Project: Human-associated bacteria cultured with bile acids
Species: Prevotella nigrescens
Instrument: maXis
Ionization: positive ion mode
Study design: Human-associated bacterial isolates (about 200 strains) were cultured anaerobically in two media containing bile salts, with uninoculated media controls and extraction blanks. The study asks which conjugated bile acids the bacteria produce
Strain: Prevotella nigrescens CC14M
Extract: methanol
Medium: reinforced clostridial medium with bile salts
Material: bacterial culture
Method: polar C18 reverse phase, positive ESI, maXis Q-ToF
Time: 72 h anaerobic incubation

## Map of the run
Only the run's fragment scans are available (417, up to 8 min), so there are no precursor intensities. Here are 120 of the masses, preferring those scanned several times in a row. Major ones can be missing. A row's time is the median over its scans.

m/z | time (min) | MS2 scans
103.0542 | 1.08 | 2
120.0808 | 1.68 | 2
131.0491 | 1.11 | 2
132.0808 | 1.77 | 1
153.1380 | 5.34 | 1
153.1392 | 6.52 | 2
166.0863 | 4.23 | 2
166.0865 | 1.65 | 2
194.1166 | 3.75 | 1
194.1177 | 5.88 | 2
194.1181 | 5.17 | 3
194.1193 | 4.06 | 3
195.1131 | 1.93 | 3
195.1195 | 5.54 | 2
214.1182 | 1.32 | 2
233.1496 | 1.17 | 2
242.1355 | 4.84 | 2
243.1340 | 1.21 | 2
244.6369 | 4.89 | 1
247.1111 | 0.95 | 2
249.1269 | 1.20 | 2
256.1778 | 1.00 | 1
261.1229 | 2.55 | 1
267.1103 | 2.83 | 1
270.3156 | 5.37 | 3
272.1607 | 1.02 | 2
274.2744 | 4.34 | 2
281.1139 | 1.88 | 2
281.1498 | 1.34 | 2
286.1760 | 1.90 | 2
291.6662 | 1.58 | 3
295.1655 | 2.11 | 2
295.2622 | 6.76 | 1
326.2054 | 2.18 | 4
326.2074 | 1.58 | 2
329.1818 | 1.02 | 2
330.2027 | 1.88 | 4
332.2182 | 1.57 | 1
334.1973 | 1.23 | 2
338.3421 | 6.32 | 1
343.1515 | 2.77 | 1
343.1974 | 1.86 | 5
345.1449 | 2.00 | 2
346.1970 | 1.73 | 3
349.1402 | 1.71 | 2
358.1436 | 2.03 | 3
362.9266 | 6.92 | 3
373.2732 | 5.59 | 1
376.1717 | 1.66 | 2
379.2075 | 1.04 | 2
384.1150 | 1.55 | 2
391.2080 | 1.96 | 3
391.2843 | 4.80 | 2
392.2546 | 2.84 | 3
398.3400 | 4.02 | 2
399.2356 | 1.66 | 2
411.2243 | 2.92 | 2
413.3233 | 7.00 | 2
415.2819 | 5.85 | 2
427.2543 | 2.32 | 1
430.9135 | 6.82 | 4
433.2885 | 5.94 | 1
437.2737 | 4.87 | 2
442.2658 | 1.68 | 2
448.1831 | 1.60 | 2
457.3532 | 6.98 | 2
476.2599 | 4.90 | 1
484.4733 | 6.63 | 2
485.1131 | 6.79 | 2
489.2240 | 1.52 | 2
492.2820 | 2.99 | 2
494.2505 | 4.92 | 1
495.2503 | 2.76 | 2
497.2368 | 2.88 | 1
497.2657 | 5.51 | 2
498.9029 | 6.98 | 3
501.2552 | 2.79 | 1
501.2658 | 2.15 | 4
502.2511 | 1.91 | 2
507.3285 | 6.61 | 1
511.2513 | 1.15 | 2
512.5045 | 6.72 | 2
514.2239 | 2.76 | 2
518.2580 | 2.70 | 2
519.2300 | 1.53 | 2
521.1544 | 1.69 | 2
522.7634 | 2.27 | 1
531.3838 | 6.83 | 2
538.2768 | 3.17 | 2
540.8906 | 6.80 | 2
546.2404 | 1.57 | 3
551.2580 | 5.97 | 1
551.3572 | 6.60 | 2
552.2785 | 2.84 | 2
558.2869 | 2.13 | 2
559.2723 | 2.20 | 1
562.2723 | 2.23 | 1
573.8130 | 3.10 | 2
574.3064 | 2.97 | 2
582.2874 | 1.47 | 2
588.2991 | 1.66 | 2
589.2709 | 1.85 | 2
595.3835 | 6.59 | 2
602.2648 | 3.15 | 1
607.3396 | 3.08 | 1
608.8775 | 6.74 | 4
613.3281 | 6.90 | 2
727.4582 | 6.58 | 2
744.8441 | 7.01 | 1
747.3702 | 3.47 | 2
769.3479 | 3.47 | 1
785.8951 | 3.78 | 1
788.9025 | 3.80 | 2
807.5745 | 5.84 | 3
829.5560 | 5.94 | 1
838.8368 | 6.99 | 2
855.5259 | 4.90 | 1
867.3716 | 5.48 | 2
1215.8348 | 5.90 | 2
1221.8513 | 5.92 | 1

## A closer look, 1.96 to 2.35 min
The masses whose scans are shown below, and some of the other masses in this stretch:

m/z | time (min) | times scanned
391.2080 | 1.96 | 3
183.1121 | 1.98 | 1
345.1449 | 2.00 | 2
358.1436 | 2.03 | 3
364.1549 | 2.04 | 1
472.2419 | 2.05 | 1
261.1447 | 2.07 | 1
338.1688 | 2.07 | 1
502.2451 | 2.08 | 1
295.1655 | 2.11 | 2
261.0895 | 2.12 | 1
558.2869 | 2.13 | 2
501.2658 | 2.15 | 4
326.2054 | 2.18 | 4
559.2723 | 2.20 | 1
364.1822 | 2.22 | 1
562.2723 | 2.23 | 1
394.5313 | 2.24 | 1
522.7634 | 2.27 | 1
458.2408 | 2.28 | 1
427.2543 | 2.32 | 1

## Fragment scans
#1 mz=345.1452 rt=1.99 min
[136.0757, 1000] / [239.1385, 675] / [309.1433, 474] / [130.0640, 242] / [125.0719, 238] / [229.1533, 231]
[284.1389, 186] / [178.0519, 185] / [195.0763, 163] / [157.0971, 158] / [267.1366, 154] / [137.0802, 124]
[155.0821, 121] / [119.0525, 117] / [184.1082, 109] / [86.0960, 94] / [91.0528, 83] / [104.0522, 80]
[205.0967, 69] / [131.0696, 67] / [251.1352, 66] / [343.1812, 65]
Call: Best ion formula, uncertain: C18H21N2O5+.

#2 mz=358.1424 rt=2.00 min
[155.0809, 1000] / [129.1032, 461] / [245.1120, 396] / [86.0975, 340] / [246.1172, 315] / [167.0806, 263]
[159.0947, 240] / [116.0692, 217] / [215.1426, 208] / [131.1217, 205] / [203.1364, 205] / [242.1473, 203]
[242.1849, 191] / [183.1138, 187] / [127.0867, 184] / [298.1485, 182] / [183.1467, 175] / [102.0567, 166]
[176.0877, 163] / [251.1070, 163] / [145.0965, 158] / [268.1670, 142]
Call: By mass alone: 145.0965 C6H13N2O2+, 129.1032 C6H13N2O+, 127.0867 C6H11N2O+.

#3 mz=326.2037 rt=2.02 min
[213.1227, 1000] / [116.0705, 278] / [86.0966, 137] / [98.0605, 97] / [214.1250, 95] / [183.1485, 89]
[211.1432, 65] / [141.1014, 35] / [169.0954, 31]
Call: By mass alone: 116.0705 C5H10NO2+, 98.0605 C5H8NO+, 86.0966 C5H12N+.

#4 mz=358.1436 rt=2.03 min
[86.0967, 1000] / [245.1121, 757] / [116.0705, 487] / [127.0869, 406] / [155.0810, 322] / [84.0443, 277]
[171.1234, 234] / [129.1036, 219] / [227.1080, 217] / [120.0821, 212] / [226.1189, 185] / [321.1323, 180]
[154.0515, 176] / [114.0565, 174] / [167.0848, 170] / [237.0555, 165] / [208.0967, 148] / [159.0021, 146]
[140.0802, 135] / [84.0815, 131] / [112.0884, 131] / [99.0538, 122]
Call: Best ion formula, uncertain: C15H24N3O5S+. Confidence 0.55.
Peak assignments: 84.0443: C4H6NO+; 84.0815: C5H10N+; 86.0967: C5H12N+; 116.0705: C5H10NO2+; 127.0869: C6H11N2O+; 155.0810: C7H11N2O2+; 208.0967: C11H14NO3+; 226.1189: C10H16N3O3+; 227.1080: C10H17N3OS+•; 237.0555: C10H11N3O2S+•

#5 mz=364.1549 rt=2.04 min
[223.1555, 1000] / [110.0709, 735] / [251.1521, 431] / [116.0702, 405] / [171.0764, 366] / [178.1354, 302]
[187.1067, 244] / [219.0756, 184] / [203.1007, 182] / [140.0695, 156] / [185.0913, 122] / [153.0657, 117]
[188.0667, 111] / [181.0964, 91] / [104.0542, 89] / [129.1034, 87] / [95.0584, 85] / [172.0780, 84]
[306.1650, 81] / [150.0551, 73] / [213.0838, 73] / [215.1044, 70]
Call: By mass alone: 116.0702 C5H10NO2+, 110.0709 C5H8N3+.

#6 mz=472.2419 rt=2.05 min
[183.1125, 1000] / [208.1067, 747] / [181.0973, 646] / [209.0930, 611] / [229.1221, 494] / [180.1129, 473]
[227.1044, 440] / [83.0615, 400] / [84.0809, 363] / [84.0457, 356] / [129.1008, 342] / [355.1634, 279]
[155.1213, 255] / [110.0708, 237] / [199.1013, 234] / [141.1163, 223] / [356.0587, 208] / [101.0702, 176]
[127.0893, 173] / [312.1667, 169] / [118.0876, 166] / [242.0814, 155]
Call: By mass alone: 110.0708 C5H8N3+, 101.0702 C4H9N2O+, 84.0809 C5H10N+.

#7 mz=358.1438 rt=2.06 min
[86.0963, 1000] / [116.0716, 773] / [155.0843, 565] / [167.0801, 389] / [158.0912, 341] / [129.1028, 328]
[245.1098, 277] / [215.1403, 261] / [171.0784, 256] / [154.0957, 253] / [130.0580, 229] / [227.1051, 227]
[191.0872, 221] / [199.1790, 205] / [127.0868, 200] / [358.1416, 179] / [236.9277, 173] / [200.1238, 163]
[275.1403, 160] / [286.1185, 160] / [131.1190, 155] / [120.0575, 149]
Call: By mass alone: 129.1028 C6H13N2O+, 127.0868 C6H11N2O+, 86.0963 C5H12N+.

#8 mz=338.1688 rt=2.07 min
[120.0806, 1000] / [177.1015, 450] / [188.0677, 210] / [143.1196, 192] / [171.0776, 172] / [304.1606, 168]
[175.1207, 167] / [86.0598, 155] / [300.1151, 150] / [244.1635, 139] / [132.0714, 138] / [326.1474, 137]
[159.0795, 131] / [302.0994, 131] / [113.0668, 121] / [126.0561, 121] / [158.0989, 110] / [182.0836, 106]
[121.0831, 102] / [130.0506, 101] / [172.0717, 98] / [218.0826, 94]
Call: By mass alone: 130.0506 C5H8NO3+, 120.0806 C8H10N+, 86.0598 C4H8NO+.

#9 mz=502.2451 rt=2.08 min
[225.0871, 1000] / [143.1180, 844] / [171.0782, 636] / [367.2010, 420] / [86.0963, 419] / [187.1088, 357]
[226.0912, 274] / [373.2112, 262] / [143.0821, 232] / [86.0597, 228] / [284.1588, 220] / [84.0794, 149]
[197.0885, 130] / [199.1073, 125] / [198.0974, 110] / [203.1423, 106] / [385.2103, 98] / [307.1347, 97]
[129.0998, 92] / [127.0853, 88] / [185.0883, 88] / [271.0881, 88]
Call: By mass alone: 86.0963 C5H12N+, 86.0597 C4H8NO+.

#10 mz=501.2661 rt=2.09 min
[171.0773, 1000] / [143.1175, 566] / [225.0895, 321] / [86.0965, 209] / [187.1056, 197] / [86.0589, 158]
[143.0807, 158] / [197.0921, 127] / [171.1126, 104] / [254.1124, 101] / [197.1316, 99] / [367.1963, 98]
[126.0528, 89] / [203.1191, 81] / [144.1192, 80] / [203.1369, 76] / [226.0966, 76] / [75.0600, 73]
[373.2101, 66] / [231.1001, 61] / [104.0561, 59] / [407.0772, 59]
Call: Best ion formula, uncertain: C21H37N6O8+. This scan alone may not settle the call. Confidence 0.62.
Peak assignments: 86.0965: C5H12N+; 143.0807: C6H11N2O2+; 143.1175: C7H15N2O+; 171.0773: C7H11N2O3+; 171.1126: C8H15N2O2+; 197.0921: C9H13N2O3+; 197.1316: C15H17+; 226.0966: C13H12N3O+; 367.1963: C17H27N4O5+

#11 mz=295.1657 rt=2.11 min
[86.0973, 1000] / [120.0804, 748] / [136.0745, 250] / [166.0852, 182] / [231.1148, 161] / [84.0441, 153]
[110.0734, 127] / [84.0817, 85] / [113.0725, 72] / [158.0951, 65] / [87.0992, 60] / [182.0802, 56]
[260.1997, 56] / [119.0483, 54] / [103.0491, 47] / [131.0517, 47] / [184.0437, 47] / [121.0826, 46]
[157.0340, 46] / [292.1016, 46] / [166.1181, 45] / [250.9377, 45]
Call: Tentatively H-Leu-Tyr-OH, CC(C)CC(N)C(=O)NC(Cc1ccc(O)cc1)C(=O)O or a related isomer (C15H22N2O4, [M+H]+). Confidence 0.56. Class: Carboxylic acids and derivatives.
Candidates for C15H22N2O4 [M+H]+, with the chance of each: H-Leu-Tyr-OH, CC(C)CC(N)C(=O)NC(Cc1ccc(O)cc1)C(=O)O, p=12%; other, p=88%
Peak assignments: 84.0441: C4H6NO+; 84.0817: C5H10N+; 86.0973: C5H12N+; 119.0483: C8H7O+; 120.0804: C8H10N+; 182.0802: C9H12NO3+

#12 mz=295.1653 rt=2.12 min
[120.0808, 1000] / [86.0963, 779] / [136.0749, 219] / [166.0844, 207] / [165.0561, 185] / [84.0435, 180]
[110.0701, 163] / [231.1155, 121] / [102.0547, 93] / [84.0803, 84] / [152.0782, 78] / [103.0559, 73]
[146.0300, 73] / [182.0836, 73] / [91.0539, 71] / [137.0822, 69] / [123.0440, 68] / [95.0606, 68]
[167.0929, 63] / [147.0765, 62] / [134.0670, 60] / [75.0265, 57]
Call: C15H23N2O4+; most likely C15H22N2O4 as [M+H]+. No structure assigned. Confidence 0.74. Class: Carboxylic acids and derivatives.
Candidates for C15H22N2O4 [M+H]+, with the chance of each: 2-(6-aminohexanoylamino)-3-(4-hydroxyphenyl)propanoic acid, NCCCCCC(=O)NC(Cc1ccc(O)cc1)C(=O)O, p=14%; H-Leu-Tyr-OH, CC(C)CC(N)C(=O)NC(Cc1ccc(O)cc1)C(=O)O, p=13%; Ile-Tyr, CCC(C)C(N)C(=O)NC(Cc1ccc(O)cc1)C(=O)O, p=4%; other, p=69%
Peak assignments: 84.0435: C4H6NO+; 84.0803: C5H10N+; 86.0963: C5H12N+; 91.0539: C7H7+; 95.0606: C5H7N2+; 102.0547: C4H8NO2+; 120.0808: C8H10N+; 123.0440: C7H7O2+; 136.0749: C8H10NO+; 147.0765: C5H11N2O3+

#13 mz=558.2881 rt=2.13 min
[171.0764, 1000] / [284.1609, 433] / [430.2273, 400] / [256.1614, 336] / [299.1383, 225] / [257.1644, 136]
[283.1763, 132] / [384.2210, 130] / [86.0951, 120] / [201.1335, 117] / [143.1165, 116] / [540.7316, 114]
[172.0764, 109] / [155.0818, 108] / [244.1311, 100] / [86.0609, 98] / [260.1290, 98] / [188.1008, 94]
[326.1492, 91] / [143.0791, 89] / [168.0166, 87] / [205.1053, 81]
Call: C23H40N7O9+; most likely C23H39N7O9 as [M+H]+. No structure assigned. This scan alone may not settle the call. Confidence 0.86.
Peak assignments: 86.0609: C4H8NO+; 155.0818: C7H11N2O2+; 171.0764: C7H11N2O3+; 172.0764: C11H10NO+; 244.1311: C11H14N7+; 256.1614: C7H22N5O5+; 260.1290: C15H18NO3+; 299.1383: C17H19N2O3+

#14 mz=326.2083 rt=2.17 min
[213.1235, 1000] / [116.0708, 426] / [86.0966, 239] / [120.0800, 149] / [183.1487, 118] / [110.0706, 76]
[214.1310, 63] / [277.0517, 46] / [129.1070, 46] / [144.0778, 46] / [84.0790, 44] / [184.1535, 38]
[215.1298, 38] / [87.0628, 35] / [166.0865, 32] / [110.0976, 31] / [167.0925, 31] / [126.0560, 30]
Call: Tentatively Ile-Pro-Pro, CCC(C)C(N)C(=O)N1CCCC1C(=O)N1CCCC1C(=O)O or a related isomer (C16H27N3O4, [M+H]+). Confidence 0.51. Class: Polypeptides.
Peak assignments: 86.0966: C5H12N+; 110.0706: C5H8N3+; 116.0708: C5H10NO2+; 120.0800: C8H10N+; 183.1487: C10H19N2O+; 213.1235: C10H17N2O3+

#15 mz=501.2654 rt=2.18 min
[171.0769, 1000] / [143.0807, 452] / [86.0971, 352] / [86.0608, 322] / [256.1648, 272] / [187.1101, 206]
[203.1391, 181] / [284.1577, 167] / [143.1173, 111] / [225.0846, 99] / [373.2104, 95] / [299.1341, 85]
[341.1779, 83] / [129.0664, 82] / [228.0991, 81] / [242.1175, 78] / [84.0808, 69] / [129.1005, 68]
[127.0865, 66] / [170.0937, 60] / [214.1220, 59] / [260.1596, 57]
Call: C21H37N6O8+; most likely C21H36N6O8 as [M+H]+. No structure assigned. Confidence 0.89.
Candidates for C21H36N6O8 [M+H]+, with the chance of each: CCC(C)C(NC(=O)CNC(=O)C1CC(O)CN1C(=O)C(C)NC(=O)CN)C(=O)NC(C)C(=O)O (in silico), p=11%; other, p=89%
Peak assignments: 84.0808: C5H10N+; 86.0608: C4H8NO+; 86.0971: C5H12N+; 127.0865: C6H11N2O+; 129.0664: C5H9N2O2+; 143.0807: C6H11N2O2+; 143.1173: C7H15N2O+; 171.0769: C7H11N2O3+; 187.1101: C11H13N3+•; 203.1391: C9H19N2O3+; 214.1220: C14H16NO+; 242.1175: C15H16NO2+; 256.1648: C12H22N3O3+; 260.1596: C11H22N3O4+; 299.1341: C12H19N4O5+; 341.1779: C10H25N6O7+

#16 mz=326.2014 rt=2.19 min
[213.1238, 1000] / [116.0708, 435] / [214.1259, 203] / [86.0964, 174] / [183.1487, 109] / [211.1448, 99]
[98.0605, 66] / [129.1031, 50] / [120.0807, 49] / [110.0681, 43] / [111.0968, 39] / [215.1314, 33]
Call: By mass alone: 129.1031 C6H13N2O+, 116.0708 C5H10NO2+, 98.0605 C5H8NO+, 86.0964 C5H12N+.

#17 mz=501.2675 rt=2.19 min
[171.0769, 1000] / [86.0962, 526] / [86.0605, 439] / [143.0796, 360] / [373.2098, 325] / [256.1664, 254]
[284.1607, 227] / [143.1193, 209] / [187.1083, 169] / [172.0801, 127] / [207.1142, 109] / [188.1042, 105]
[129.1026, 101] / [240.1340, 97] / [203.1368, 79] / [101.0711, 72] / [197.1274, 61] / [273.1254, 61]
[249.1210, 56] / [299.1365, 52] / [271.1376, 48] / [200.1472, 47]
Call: C21H37N6O8+; most likely C21H36N6O8 as [M+H]+. No structure assigned. Confidence 0.89.
Candidates for C21H36N6O8 [M+H]+, with the chance of each: CCC(C)C(NC(=O)CNC(=O)C1CC(O)CN1C(=O)C(C)NC(=O)CN)C(=O)NC(C)C(=O)O (in silico), p=11%; other, p=89%
Peak assignments: 86.0605: C4H8NO+; 86.0962: C5H12N+; 101.0711: C4H9N2O+; 129.1026: C6H13N2O+; 171.0769: C7H11N2O3+; 187.1083: C8H15N2O3+; 240.1340: C11H18N3O3+; 256.1664: C12H22N3O3+; 284.1607: C13H22N3O4+

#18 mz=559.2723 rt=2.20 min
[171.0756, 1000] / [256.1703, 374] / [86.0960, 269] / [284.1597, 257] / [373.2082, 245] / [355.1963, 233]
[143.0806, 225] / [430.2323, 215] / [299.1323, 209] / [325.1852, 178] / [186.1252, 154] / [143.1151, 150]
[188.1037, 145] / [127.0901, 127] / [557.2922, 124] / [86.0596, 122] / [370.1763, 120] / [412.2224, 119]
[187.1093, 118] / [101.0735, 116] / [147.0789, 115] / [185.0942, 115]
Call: By mass alone: 171.0756 C7H11N2O3+, 143.0806 C6H11N2O2+, 86.0960 C5H12N+, 86.0596 C4H8NO+.

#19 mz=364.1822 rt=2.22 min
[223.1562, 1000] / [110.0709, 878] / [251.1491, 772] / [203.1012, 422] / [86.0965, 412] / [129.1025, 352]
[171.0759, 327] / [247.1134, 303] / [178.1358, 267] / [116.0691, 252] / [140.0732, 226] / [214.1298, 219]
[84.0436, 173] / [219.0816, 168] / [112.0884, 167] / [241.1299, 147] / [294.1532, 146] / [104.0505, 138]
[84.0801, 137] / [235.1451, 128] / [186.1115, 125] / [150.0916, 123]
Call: By mass alone: 171.0759 C7H11N2O3+, 150.0916 C9H12NO+, 129.1025 C6H13N2O+, 110.0709 C5H8N3+, 86.0965 C5H12N+, 84.0801 C5H10N+, 84.0436 C4H6NO+.

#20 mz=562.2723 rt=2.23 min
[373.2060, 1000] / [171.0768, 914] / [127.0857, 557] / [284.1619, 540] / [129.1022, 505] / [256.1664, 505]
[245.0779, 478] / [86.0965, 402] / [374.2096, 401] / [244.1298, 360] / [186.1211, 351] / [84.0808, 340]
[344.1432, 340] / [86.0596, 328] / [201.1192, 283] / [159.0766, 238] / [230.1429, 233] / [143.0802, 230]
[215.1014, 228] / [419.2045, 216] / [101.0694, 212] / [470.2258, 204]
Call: By mass alone: 86.0965 C5H12N+, 86.0596 C4H8NO+, 84.0808 C5H10N+.

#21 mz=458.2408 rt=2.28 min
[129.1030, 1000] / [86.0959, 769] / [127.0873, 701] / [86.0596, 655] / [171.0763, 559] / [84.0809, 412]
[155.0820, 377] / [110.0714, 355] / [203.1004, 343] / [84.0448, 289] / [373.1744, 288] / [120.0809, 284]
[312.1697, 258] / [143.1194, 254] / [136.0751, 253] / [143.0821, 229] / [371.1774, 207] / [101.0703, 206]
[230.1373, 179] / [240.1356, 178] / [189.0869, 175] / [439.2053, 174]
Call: By mass alone: 171.0763 C7H11N2O3+, 129.1030 C6H13N2O+, 127.0873 C6H11N2O+, 120.0809 C8H10N+, 101.0703 C4H9N2O+, 86.0959 C5H12N+, 86.0596 C4H8NO+, 84.0809 C5H10N+, 84.0448 C4H6NO+. Candidate ion formulas, none certain: C23H32N5O5+, score 0.11.

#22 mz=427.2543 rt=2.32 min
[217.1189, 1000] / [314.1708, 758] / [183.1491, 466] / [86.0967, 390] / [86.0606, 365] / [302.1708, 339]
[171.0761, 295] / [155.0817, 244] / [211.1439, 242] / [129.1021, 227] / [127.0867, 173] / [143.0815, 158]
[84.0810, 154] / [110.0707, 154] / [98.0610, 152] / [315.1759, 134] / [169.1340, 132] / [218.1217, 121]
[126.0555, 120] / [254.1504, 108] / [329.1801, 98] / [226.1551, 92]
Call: Best ion formula, uncertain: C20H35N4O6+. Confidence 0.62.
Candidates for C20H34N4O6 [M+H]+, with the chance of each: CCC(C)C(N)C(=O)N1CCCC1C(=O)N1CCCC1C(=O)NC(C(=O)O)C(C)O (in silico), p=11%; other, p=89%
Peak assignments: 84.0810: C5H10N+; 86.0606: C4H8NO+; 86.0967: C5H12N+; 98.0610: C5H8NO+; 110.0707: C5H8N3+; 126.0555: C6H8NO2+; 127.0867: C6H11N2O+; 129.1021: C6H13N2O+; 143.0815: C6H11N2O2+; 155.0817: C7H11N2O2+; 169.1340: C9H17N2O+; 171.0761: C7H11N2O3+; 183.1491: C10H19N2O+; 211.1439: C11H19N2O2+; 217.1189: C9H17N2O4+; 226.1551: C11H20N3O2+; 254.1504: C12H20N3O3+; 302.1708: C13H24N3O5+; 314.1708: C14H24N3O5+; 329.1801: C14H25N4O5+

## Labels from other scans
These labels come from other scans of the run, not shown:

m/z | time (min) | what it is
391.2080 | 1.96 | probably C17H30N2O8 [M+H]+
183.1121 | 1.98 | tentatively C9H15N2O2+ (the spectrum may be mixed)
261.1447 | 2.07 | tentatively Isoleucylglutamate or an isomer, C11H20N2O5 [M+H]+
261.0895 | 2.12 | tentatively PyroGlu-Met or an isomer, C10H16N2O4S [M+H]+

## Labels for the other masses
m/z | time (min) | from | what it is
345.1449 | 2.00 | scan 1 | tentatively C18H21N2O5+
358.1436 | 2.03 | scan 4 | tentatively C15H24N3O5S+
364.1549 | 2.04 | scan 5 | unlabelled
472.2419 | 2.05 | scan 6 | unlabelled
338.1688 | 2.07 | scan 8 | unlabelled
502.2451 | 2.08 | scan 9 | unlabelled
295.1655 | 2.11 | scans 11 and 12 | tentatively H-Leu-Tyr-OH or an isomer, C15H22N2O4 [M+H]+
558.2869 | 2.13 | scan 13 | probably C23H39N7O9 [M+H]+
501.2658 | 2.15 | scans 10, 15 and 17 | probably C21H36N6O8 [M+H]+
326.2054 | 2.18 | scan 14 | tentatively Ile-Pro-Pro or an isomer, C16H27N3O4 [M+H]+
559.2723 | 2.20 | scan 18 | unlabelled
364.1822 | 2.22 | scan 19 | unlabelled
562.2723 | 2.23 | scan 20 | unlabelled
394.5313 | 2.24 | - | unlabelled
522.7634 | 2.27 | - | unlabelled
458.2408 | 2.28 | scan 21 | unlabelled
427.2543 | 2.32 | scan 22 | tentatively C20H35N4O6+